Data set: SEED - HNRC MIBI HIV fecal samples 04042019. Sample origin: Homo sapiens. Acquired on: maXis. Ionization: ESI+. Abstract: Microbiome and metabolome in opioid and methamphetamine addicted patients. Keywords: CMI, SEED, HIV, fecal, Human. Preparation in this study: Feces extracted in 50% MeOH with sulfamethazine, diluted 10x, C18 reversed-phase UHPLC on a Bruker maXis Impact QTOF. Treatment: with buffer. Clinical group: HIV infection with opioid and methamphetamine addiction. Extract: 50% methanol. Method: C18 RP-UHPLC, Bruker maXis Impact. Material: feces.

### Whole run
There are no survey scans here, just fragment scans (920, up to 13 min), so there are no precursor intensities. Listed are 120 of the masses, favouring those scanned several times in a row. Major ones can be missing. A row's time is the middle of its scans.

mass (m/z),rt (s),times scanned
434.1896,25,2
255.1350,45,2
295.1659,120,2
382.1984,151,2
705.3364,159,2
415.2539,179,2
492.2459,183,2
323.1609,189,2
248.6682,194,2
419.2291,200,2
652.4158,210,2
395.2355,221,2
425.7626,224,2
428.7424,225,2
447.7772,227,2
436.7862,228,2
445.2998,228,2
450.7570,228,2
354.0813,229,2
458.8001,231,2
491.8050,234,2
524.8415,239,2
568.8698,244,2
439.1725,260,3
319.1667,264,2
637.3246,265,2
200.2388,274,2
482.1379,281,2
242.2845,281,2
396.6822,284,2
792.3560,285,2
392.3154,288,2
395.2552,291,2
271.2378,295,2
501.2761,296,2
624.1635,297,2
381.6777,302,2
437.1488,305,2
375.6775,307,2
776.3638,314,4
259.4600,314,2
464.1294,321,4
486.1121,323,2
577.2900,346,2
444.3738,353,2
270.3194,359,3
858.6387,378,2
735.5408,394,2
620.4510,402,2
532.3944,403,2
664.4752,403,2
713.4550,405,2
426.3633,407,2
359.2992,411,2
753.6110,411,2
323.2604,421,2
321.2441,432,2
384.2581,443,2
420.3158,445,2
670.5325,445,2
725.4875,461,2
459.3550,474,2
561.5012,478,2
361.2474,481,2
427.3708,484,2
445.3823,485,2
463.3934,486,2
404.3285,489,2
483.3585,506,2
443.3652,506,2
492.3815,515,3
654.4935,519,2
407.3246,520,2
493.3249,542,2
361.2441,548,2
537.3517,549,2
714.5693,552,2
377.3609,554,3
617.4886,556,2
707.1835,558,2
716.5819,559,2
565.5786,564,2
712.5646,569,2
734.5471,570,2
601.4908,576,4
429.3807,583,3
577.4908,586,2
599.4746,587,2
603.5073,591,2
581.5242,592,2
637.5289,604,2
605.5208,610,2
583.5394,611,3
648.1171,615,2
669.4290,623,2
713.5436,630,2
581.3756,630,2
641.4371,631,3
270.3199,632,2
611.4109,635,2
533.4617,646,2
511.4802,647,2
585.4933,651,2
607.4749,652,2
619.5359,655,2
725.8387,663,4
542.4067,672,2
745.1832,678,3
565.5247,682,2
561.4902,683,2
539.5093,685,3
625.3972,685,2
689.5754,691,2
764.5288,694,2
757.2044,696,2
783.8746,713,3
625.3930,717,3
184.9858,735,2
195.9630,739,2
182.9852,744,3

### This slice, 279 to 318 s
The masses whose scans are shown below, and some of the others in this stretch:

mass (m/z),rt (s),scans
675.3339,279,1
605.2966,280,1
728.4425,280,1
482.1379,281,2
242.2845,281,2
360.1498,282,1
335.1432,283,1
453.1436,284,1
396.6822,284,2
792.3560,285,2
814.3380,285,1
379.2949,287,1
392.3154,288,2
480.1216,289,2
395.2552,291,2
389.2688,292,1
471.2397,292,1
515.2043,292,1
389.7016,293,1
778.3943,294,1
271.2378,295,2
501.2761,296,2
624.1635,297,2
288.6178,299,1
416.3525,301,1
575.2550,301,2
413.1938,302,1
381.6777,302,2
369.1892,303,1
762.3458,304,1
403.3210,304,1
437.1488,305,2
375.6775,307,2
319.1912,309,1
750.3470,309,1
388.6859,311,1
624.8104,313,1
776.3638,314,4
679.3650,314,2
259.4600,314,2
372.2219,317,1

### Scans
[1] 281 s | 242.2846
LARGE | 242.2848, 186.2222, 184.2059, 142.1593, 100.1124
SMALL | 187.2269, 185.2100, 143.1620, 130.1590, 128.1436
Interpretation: [M]+ of Tetrabutylammonium (C16H36N); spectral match. C(C)CC[N+](CCCC)(CCCC)CCCC. Class: Organonitrogen compounds.
Assigned peaks: m/z 100.1124 C6H14N+ | m/z 128.1436 C8H18N+ | m/z 130.1590 C8H20N+ | m/z 142.1593 C9H20N+ | m/z 184.2059 C12H26N+ (loss of C4H10) | m/z 186.2222 C12H28N+ (loss of C4H8) | m/z 242.2848 precursor

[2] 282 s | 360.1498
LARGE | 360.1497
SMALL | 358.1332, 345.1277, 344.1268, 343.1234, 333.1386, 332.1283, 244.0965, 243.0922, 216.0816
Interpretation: C25H18N3+; most likely C25H17N3 as [M+H]+. No structure assigned. Estimated probability 0.99.
Assigned peaks: m/z 216.0816 C16H10N+ | m/z 243.0922 C17H11N2+ | m/z 333.1386 C24H17N2+ (loss of HCN) | m/z 343.1234 C25H15N2+ (loss of NH3) | m/z 360.1497 precursor
Structure candidates for C25H17N3 [M+H]+, most likely first: Turbomycin A, C1=Nc2ccccc2C1=C(c1c[nH]c2ccccc12)c1c[nH]c2ccccc12, p=25% | 2,3-bis(1H-indol-3-yl)quinoline, c1ccc2nc(-c3c[nH]c4ccccc34)c(-c3c[nH]c4ccccc34)cc2c1, p=5% | 2-[bis(1H-indol-2-yl)methylidene]indole, C1=c2ccccc2=NC1=C(c1cc2ccccc2[nH]1)c1cc2ccccc2[nH]1, p=4% | other, p=66%

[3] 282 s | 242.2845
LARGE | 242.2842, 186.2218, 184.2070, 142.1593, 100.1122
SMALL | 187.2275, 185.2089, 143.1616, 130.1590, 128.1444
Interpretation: Best structure, with high confidence: Tetrabutylammonium, CCCC[N+](CCCC)(CCCC)CCCC (C16H36N, [M]+). Estimated probability 0.97. Class: Organonitrogen compounds.
Assigned peaks: m/z 100.1122 C6H14N+ | m/z 130.1590 C8H20N+ | m/z 142.1593 C9H20N+ | m/z 184.2070 C12H26N+ (loss of C4H10) | m/z 186.2218 C12H28N+ (loss of C4H8) | m/z 242.2842 precursor
Structure candidates for C16H36N [M]+, most likely first: Tetrabutylammonium, CCCC[N+](CCCC)(CCCC)CCCC, p=97% | other, p=3%

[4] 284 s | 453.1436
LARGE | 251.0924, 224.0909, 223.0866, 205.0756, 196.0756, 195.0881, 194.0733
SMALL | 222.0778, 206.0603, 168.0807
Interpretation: C22H22ClN6O3+; most likely C22H21ClN6O3 as [M+H]+. No structure assigned. Estimated probability 0.94. Class: Benzene and substituted derivatives.
Assigned peaks: m/z 168.0807 C12H10N+ | m/z 195.0881 C8H11N4O2+ | m/z 206.0603 C14H8NO+ | m/z 222.0778 C12H8N5+
Structure candidates for C22H21ClN6O3 [M+H]+, most likely first: CCCCc1nc(Cl)c(C(=O)O)n1Cc1ccc(-c2ccccc2-c2nn[nH]n2)c(O)c1 (in silico), p=9% | CCCCc1nc(Cl)c(C(=O)O)n1Cc1ccc(-c2ccc(O)cc2-c2nn[nH]n2)cc1, p=8% | CCCCc1nc(Cl)c(C(=O)O)n1Cc1ccc(-c2cc(O)ccc2-c2nn[nH]n2)cc1 (in silico), p=4% | other, p=79%

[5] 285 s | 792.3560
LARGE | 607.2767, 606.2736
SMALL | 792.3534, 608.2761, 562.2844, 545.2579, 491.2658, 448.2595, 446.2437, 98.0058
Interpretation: [M+H]+ of C40H53N7O6S2; best candidate, uncertain: CN(Cc1csc(C(C)(C)O)n1)C(=O)NC(CCN1CCOCC1)C(=O)NC(CCC(Cc1ccccc1)NC(=O)OCc1cncs1)Cc1ccccc1. Estimated probability 0.60. Class: Carboxylic acids and derivatives.
Assigned peaks: m/z 98.0058 C4H4NS+ | m/z 792.3534 precursor
Structure candidates for C40H53N7O6S2 [M+H]+, most likely first: CN(Cc1csc(C(C)(C)O)n1)C(=O)NC(CCN1CCOCC1)C(=O)NC(CCC(Cc1ccccc1)NC(=O)OCc1cncs1)Cc1ccccc1, p=60% | CC(CO)c1nc(CN(C)C(=O)NC(CCN2CCOCC2)C(=O)NC(CCC(Cc2ccccc2)NC(=O)OCc2cncs2)Cc2ccccc2)cs1 (in silico), p=4% | other, p=36%

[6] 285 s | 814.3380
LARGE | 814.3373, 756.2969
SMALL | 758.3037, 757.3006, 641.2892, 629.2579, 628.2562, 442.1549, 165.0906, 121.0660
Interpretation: Appears at about the same time as scan 5, and together they fit one molecule, C40H53N7O6S2, as [M+H]+ there and [M+Na]+ here. [M+Na]+ of C40H53N7O6S2; best candidate, uncertain: CN(Cc1csc(C(C)(C)O)n1)C(=O)NC(CCN1CCOCC1)C(=O)NC(CCC(Cc1ccccc1)NC(=O)OCc1cncs1)Cc1ccccc1. Estimated probability 0.69.
Assigned peaks: m/z 121.0660 C8H9O+ | m/z 165.0906 C10H13O2+ | m/z 814.3373 precursor
Structure candidates for C40H53N7O6S2 [M+Na]+, most likely first: CN(Cc1csc(C(C)(C)O)n1)C(=O)NC(CCN1CCOCC1)C(=O)NC(CCC(Cc1ccccc1)NC(=O)OCc1cncs1)Cc1ccccc1, p=69% | other, p=31%

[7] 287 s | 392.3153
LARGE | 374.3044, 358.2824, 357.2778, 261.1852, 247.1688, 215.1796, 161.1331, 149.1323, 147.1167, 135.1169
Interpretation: Tentatively CC(CCC(=O)O)C1CCC2C3C(O)CC4CC(N)CCC4(C)C3CCC12C or a related isomer (C24H41NO3, [M+H]+). Estimated probability 0.51. Class: Steroids and steroid derivatives.
Assigned peaks: m/z 135.1169 C10H15+ | m/z 147.1167 C11H15+ | m/z 149.1323 C11H17+ | m/z 161.1331 C12H17+ | m/z 215.1796 C16H23+ | m/z 247.1688 C16H23O2+ | m/z 261.1852 C17H25O2+ | m/z 357.2778 C24H37O2+ (loss of H2O + NH3) | m/z 374.3044 C24H40NO2+ (loss of H2O)
Structure candidates for C24H41NO3 [M+H]+, most likely first: CC(CCC(=O)O)C1CCC2C3C(O)CC4CC(N)CCC4(C)C3CCC12C, p=12% | CC(CCC(=O)O)C1CCC2C3CCC4CC(N)CCC4(C)C3CC(O)C12C, p=8% | other, p=80%

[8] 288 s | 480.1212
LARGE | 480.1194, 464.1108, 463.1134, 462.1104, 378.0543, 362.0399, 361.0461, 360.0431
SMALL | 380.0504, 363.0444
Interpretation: Composition C23H24ClFNO7+; not identified further. Estimated probability 0.93.
Assigned peaks: m/z 362.0399 C21H10ClFNO2+ | m/z 380.0504 C21H12ClFNO3+ | m/z 462.1104 C23H22ClFNO6+ (loss of H2O) | m/z 480.1194 precursor

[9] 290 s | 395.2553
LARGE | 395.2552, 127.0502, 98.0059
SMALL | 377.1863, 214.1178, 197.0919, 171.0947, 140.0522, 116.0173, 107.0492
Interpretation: Not annotated.

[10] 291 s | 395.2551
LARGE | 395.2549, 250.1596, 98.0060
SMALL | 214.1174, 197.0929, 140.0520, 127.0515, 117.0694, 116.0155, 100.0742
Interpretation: Unassigned.

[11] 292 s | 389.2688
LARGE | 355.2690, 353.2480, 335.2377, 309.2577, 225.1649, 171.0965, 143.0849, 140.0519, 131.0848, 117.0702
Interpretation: Composition C24H37O4+; not identified further. Estimated probability 1.00. Class: Steroids and steroid derivatives.
Assigned peaks: m/z 117.0702 C9H9+ | m/z 131.0848 C10H11+ | m/z 143.0849 C11H11+ | m/z 225.1649 C17H21+ | m/z 309.2577 C23H33+ (loss of CH4O4) | m/z 335.2377 C24H31O+ (loss of 3 H2O) | m/z 353.2480 C24H33O2+ (loss of 2 H2O)
Structure candidates for C24H36O4 [M+H]+, most likely first: 3,12-Diketocholanic acid, CC(CCC(=O)O)C1CCC2C3CCC4CC(=O)CCC4(C)C3CC(=O)C12C, p=12% | 9(11),(5beta)-Cholenic acid-3alpha-ol-12-one, CC(CCC(=O)O)C1CCC2C3CCC4CC(O)CCC4(C)C3=CC(=O)C12C, p=5% | other, p=83%

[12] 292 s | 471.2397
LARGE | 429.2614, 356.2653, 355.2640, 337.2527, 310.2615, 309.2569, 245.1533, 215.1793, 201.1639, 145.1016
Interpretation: C24H39O7S+; most likely C24H38O7S as [M+H]+. No structure assigned.

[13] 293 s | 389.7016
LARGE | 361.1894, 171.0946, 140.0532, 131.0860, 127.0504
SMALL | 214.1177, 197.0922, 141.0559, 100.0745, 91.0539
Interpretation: Fragments with one fitting formula: 131.0860 C10H11+.

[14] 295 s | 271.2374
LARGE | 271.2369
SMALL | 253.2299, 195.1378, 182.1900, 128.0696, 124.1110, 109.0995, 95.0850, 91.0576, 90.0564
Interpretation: Tentative composition C15H31N2O2+. Estimated probability 0.73.
Assigned peaks: m/z 90.0564 C3H8NO2+ | m/z 95.0850 C7H11+ | m/z 128.0696 C6H10NO2+ | m/z 182.1900 C12H24N+ (loss of C3H7NO2) | m/z 253.2299 C15H29N2O+ (loss of H2O) | m/z 271.2369 precursor

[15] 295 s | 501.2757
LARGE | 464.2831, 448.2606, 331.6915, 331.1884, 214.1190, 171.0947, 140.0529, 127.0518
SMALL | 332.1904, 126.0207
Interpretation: Unassigned.

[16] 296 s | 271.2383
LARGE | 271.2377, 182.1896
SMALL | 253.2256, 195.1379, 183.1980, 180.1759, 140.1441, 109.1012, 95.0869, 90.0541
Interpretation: Tentative composition C15H31N2O2+. Estimated probability 0.73.
Assigned peaks: m/z 90.0541 C3H8NO2+ | m/z 95.0869 C7H11+ | m/z 109.1012 C8H13+ | m/z 140.1441 C9H18N+ | m/z 180.1759 C12H22N+ (loss of C3H9NO2) | m/z 182.1896 C12H24N+ (loss of C3H7NO2) | m/z 271.2377 precursor

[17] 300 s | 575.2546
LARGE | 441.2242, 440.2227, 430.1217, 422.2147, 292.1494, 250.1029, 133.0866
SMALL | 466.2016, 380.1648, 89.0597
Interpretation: [M+H]+ of C33H35FN2O6; best candidate, uncertain: para-Hydroxyatorvastatin, CC(C)c1c(C(=O)Nc2ccc(O)cc2)c(-c2ccccc2)c(-c2ccc(F)cc2)n1CCC(O)CC(O)CC(=O)O. Estimated probability 0.53. Class: Pyrroles.
Assigned peaks: m/z 250.1029 C17H13FN+ | m/z 292.1494 C20H19FN+
Structure candidates for C33H35FN2O6 [M+H]+, most likely first: para-Hydroxyatorvastatin, CC(C)c1c(C(=O)Nc2ccc(O)cc2)c(-c2ccccc2)c(-c2ccc(F)cc2)n1CCC(O)CC(O)CC(=O)O, p=53% | ortho-Hydroxyatorvastatin, CC(C)c1c(C(=O)Nc2ccccc2O)c(-c2ccccc2)c(-c2ccc(F)cc2)n1CCC(O)CC(O)CC(=O)O, p=12% | other, p=35%

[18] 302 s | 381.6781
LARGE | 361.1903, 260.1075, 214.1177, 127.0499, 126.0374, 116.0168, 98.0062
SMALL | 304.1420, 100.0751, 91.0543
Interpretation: Fragments with one fitting formula: 91.0543 C7H7+.

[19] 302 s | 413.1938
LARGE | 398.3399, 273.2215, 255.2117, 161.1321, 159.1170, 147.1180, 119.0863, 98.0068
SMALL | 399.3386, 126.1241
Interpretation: Fragments with one fitting formula: 159.1170 C12H15+, 147.1180 C11H15+, 119.0863 C9H11+.

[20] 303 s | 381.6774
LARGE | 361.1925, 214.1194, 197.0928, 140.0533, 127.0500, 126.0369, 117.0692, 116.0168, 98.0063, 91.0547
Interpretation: Fragments with one fitting formula: 91.0547 C7H7+.

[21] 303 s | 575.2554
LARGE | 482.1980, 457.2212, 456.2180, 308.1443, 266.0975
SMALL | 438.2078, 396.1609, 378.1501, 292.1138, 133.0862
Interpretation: C33H36FN2O6+; most likely C33H35FN2O6 as [M+H]+. No structure assigned. Estimated probability 0.98. Class: Pyrroles.

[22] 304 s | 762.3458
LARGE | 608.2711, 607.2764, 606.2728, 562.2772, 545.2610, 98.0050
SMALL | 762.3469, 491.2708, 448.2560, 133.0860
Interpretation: C39H52N7O5S2+; most likely C39H51N7O5S2 as [M+H]+. No structure assigned. Estimated probability 0.97. Class: Carboxylic acids and derivatives.
Assigned peaks: m/z 98.0050 C4H4NS+ | m/z 762.3469 precursor
Structure candidates for C39H51N7O5S2 [M+H]+, most likely first: CC(C)c1nc(CNC(=O)NC(CCN2CCOCC2)C(=O)NC(CCC(Cc2ccccc2)NC(=O)OCc2cncs2)Cc2ccccc2)cs1 (in silico), p=12% | CCc1nc(CN(C)C(=O)NC(CCN2CCOCC2)C(=O)NC(CCC(Cc2ccccc2)NC(=O)OCc2cncs2)Cc2ccccc2)cs1 (in silico), p=7% | other, p=81%

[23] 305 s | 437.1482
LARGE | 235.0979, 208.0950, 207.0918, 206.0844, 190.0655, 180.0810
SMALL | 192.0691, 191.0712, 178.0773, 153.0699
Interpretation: Level 2: Losartan carboxylic acid | C22H21ClN6O2 | [M+H]+ | CCCCc1nc(Cl)c(C(=O)O)n1Cc1ccc(-c2ccccc2-c2nn[nH]n2)cc1. Class: Benzenoids > Benzene and substituted derivatives.
Assigned peaks: m/z 153.0699 C12H9+ | m/z 180.0810 C13H10N+ | m/z 190.0655 C14H8N+ | m/z 207.0918 C14H11N2+

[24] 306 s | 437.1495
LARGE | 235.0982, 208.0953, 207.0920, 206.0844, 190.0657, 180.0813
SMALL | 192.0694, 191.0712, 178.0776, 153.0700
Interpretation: C22H21ClN6O2, seen as [M+H]+. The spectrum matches Losartan carboxylic acid, CCCCc1nc(Cl)c(C(=O)O)n1Cc1ccc(-c2ccccc2-c2nn[nH]n2)cc1 (MSI level 2). Class: Benzenoids / Benzene and substituted derivatives.
Assigned peaks: m/z 153.0700 C12H9+ | m/z 180.0813 C13H10N+ | m/z 190.0657 C14H8N+ | m/z 207.0920 C14H11N2+

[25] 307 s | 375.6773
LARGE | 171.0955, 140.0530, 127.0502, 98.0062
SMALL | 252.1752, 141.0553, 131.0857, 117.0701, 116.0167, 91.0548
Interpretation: Fragments with one fitting formula: 131.0857 C10H11+, 117.0701 C9H9+, 91.0548 C7H7+.

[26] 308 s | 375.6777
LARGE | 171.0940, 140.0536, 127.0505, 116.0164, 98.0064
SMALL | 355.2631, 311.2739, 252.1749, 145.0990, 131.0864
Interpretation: Fragments with one fitting formula: 131.0864 C10H11+.

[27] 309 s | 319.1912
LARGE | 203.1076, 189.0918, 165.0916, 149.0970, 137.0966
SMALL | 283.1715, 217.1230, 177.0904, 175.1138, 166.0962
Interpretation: C19H27O4+; most likely C19H26O4 as [M+H]+. No structure assigned. Estimated probability 0.93.
Assigned peaks: m/z 137.0966 C9H13O+ | m/z 149.0970 C10H13O+ | m/z 165.0916 C10H13O2+ | m/z 177.0904 C11H13O2+ | m/z 189.0918 C12H13O2+ | m/z 203.1076 C13H15O2+ | m/z 217.1230 C14H17O2+ | m/z 283.1715 C19H23O2+ (loss of 2 H2O)

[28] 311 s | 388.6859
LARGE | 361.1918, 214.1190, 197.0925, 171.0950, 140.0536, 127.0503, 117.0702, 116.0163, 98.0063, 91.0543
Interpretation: Fragments with one fitting formula: 117.0702 C9H9+, 91.0543 C7H7+.

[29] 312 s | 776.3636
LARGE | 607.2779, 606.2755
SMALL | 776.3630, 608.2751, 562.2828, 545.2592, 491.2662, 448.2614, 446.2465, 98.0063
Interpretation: Best structure, with high confidence: Cobicistat, CC(C)c1nc(CN(C)C(=O)NC(CCN2CCOCC2)C(=O)NC(CCC(Cc2ccccc2)NC(=O)OCc2cncs2)Cc2ccccc2)cs1 (C40H53N7O5S2, [M+H]+). Estimated probability 0.93. Class: Carboxylic acids and derivatives.
Assigned peaks: m/z 98.0063 C4H4NS+ from *Cc1cncs1 | m/z 776.3630 precursor
Structure candidates for C40H53N7O5S2 [M+H]+, most likely first: Cobicistat, CC(C)c1nc(CN(C)C(=O)NC(CCN2CCOCC2)C(=O)NC(CCC(Cc2ccccc2)NC(=O)OCc2cncs2)Cc2ccccc2)cs1, p=93% | other, p=7%

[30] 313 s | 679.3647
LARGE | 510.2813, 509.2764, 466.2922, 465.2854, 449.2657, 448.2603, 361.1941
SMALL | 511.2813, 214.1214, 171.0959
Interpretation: Tentatively CC(C)c1nc(CN(C)C(=O)NC(CCN2CCOCC2)C(=O)NC(CCC(Cc2ccccc2)NC(=O)O)Cc2ccccc2)cs1 or a related isomer (C36H50N6O5S, [M+H]+). Estimated probability 0.52. Class: Carboxylic acids and derivatives.
Assigned peaks: m/z 171.0959 C8H15N2S+ | m/z 466.2922 C28H40N3OS+
Structure candidates for C36H50N6O5S [M+H]+, most likely first: CC(C)c1nc(CN(C)C(=O)NC(CCN2CCOCC2)C(=O)NC(CCC(Cc2ccccc2)NC(=O)O)Cc2ccccc2)cs1, p=39% | other, p=61%

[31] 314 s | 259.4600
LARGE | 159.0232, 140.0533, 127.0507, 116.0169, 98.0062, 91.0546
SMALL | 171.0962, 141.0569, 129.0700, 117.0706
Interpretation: Not annotated.

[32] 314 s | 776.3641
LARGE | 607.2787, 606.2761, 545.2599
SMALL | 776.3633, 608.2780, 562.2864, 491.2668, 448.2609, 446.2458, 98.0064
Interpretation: Best structure, with high confidence: Cobicistat, CC(C)c1nc(CN(C)C(=O)NC(CCN2CCOCC2)C(=O)NC(CCC(Cc2ccccc2)NC(=O)OCc2cncs2)Cc2ccccc2)cs1 (C40H53N7O5S2, [M+H]+). Estimated probability 0.93. Class: Carboxylic acids and derivatives.
Assigned peaks: m/z 98.0064 C4H4NS+ from *Cc1cncs1 | m/z 776.3633 precursor
Structure candidates for C40H53N7O5S2 [M+H]+, most likely first: Cobicistat, CC(C)c1nc(CN(C)C(=O)NC(CCN2CCOCC2)C(=O)NC(CCC(Cc2ccccc2)NC(=O)OCc2cncs2)Cc2ccccc2)cs1, p=93% | other, p=7%

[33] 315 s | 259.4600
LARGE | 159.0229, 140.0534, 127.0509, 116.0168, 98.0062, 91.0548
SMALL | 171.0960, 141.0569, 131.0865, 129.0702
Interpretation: Not annotated.

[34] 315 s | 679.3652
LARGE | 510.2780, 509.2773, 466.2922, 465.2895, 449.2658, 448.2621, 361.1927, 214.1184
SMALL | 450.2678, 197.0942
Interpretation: Tentatively CC(C)c1nc(CN(C)C(=O)NC(CCN2CCOCC2)C(=O)NC(CCC(Cc2ccccc2)NC(=O)O)Cc2ccccc2)cs1 or a related isomer (C36H50N6O5S, [M+H]+). Estimated probability 0.52. Class: Carboxylic acids and derivatives.
Assigned peaks: m/z 214.1184 C9H16N3O3+
Structure candidates for C36H50N6O5S [M+H]+, most likely first: CC(C)c1nc(CN(C)C(=O)NC(CCN2CCOCC2)C(=O)NC(CCC(Cc2ccccc2)NC(=O)O)Cc2ccccc2)cs1, p=39% | other, p=61%

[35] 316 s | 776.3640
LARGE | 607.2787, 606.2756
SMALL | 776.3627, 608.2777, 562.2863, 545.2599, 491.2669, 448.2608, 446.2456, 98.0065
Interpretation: Best structure, with high confidence: Cobicistat, CC(C)c1nc(CN(C)C(=O)NC(CCN2CCOCC2)C(=O)NC(CCC(Cc2ccccc2)NC(=O)OCc2cncs2)Cc2ccccc2)cs1 (C40H53N7O5S2, [M+H]+). Estimated probability 0.93. Class: Carboxylic acids and derivatives.
Assigned peaks: m/z 98.0065 C4H4NS+ from *Cc1cncs1 | m/z 776.3627 precursor
Structure candidates for C40H53N7O5S2 [M+H]+, most likely first: Cobicistat, CC(C)c1nc(CN(C)C(=O)NC(CCN2CCOCC2)C(=O)NC(CCC(Cc2ccccc2)NC(=O)OCc2cncs2)Cc2ccccc2)cs1, p=93% | other, p=7%

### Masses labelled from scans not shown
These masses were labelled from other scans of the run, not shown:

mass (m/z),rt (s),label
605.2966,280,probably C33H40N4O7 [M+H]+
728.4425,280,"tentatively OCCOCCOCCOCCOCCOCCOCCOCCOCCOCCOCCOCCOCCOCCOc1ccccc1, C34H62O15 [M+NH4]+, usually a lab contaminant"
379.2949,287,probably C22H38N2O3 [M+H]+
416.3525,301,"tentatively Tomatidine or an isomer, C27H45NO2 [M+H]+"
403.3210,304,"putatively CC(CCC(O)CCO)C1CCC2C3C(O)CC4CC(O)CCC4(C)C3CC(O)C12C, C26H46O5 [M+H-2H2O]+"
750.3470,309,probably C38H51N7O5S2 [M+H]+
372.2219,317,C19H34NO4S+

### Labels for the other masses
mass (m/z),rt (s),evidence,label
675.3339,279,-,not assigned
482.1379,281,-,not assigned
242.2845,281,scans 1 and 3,"putatively Tetrabutylammonium, C16H36N [M]+, usually a lab contaminant"
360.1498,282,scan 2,probably C25H17N3 [M+H]+
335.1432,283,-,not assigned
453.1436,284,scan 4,probably C22H21ClN6O3 [M+H]+
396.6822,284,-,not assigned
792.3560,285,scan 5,"tentatively CN(Cc1csc(C(C)(C)O)n1)C(=O)NC(CCN1CCOCC1)C(=O)NC(CCC(Cc1ccccc1)NC(=O)OCc1cncs1)Cc1ccccc1, C40H53N7O6S2 [M+H]+"
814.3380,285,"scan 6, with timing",probably [M+Na]+ of the molecule that gives 792.3560 (C40H53N7O6S2)
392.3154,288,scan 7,"tentatively CC(CCC(=O)O)C1CCC2C3C(O)CC4CC(N)CCC4(C)C3CCC12C or an isomer, C24H41NO3 [M+H]+"
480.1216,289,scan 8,C23H24ClFNO7+
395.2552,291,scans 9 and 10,not assigned
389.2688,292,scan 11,C24H37O4+
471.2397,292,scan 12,probably C24H38O7S [M+H]+
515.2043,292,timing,probably [M+2Na-H]+ of the molecule that gives 471.2397 (C24H38O7S)
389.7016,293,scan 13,not assigned
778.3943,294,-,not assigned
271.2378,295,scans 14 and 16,tentatively C15H31N2O2+
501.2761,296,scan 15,not assigned
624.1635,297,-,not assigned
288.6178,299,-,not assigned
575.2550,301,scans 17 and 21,"tentatively para-Hydroxyatorvastatin, C33H35FN2O6 [M+H]+"
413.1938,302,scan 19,not assigned
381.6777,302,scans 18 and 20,not assigned
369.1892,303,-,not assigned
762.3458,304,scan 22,probably C39H51N7O5S2 [M+H]+
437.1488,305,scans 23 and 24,"putatively Losartan carboxylic acid, C22H21ClN6O2 [M+H]+"
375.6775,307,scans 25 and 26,not assigned
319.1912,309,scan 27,probably C19H26O4 [M+H]+
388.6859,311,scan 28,not assigned
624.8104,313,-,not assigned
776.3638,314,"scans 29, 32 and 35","Cobicistat, C40H53N7O5S2 [M+H]+"
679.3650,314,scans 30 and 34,"tentatively CC(C)c1nc(CN(C)C(=O)NC(CCN2CCOCC2)C(=O)NC(CCC(Cc2ccccc2)NC(=O)O)Cc2ccccc2)cs1 or an isomer, C36H50N6O5S [M+H]+"
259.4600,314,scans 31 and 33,not assigned

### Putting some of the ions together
- At 285 s, 2 masses probably come from one molecule, tentatively CN(Cc1csc(C(C)(C)O)n1)C(=O)NC(CCN1CCOCC1)C(=O)NC(CCC(Cc1ccccc1)NC(=O)OCc1cncs1)Cc1ccccc1 (C40H53N7O6S2): 792.3560 [M+H]+ and 814.3380 [M+Na]+.
- At 292 s, 2 masses probably come from one molecule, C24H38O7S: 471.2397 [M+H]+ and 515.2043 [M+2Na-H]+.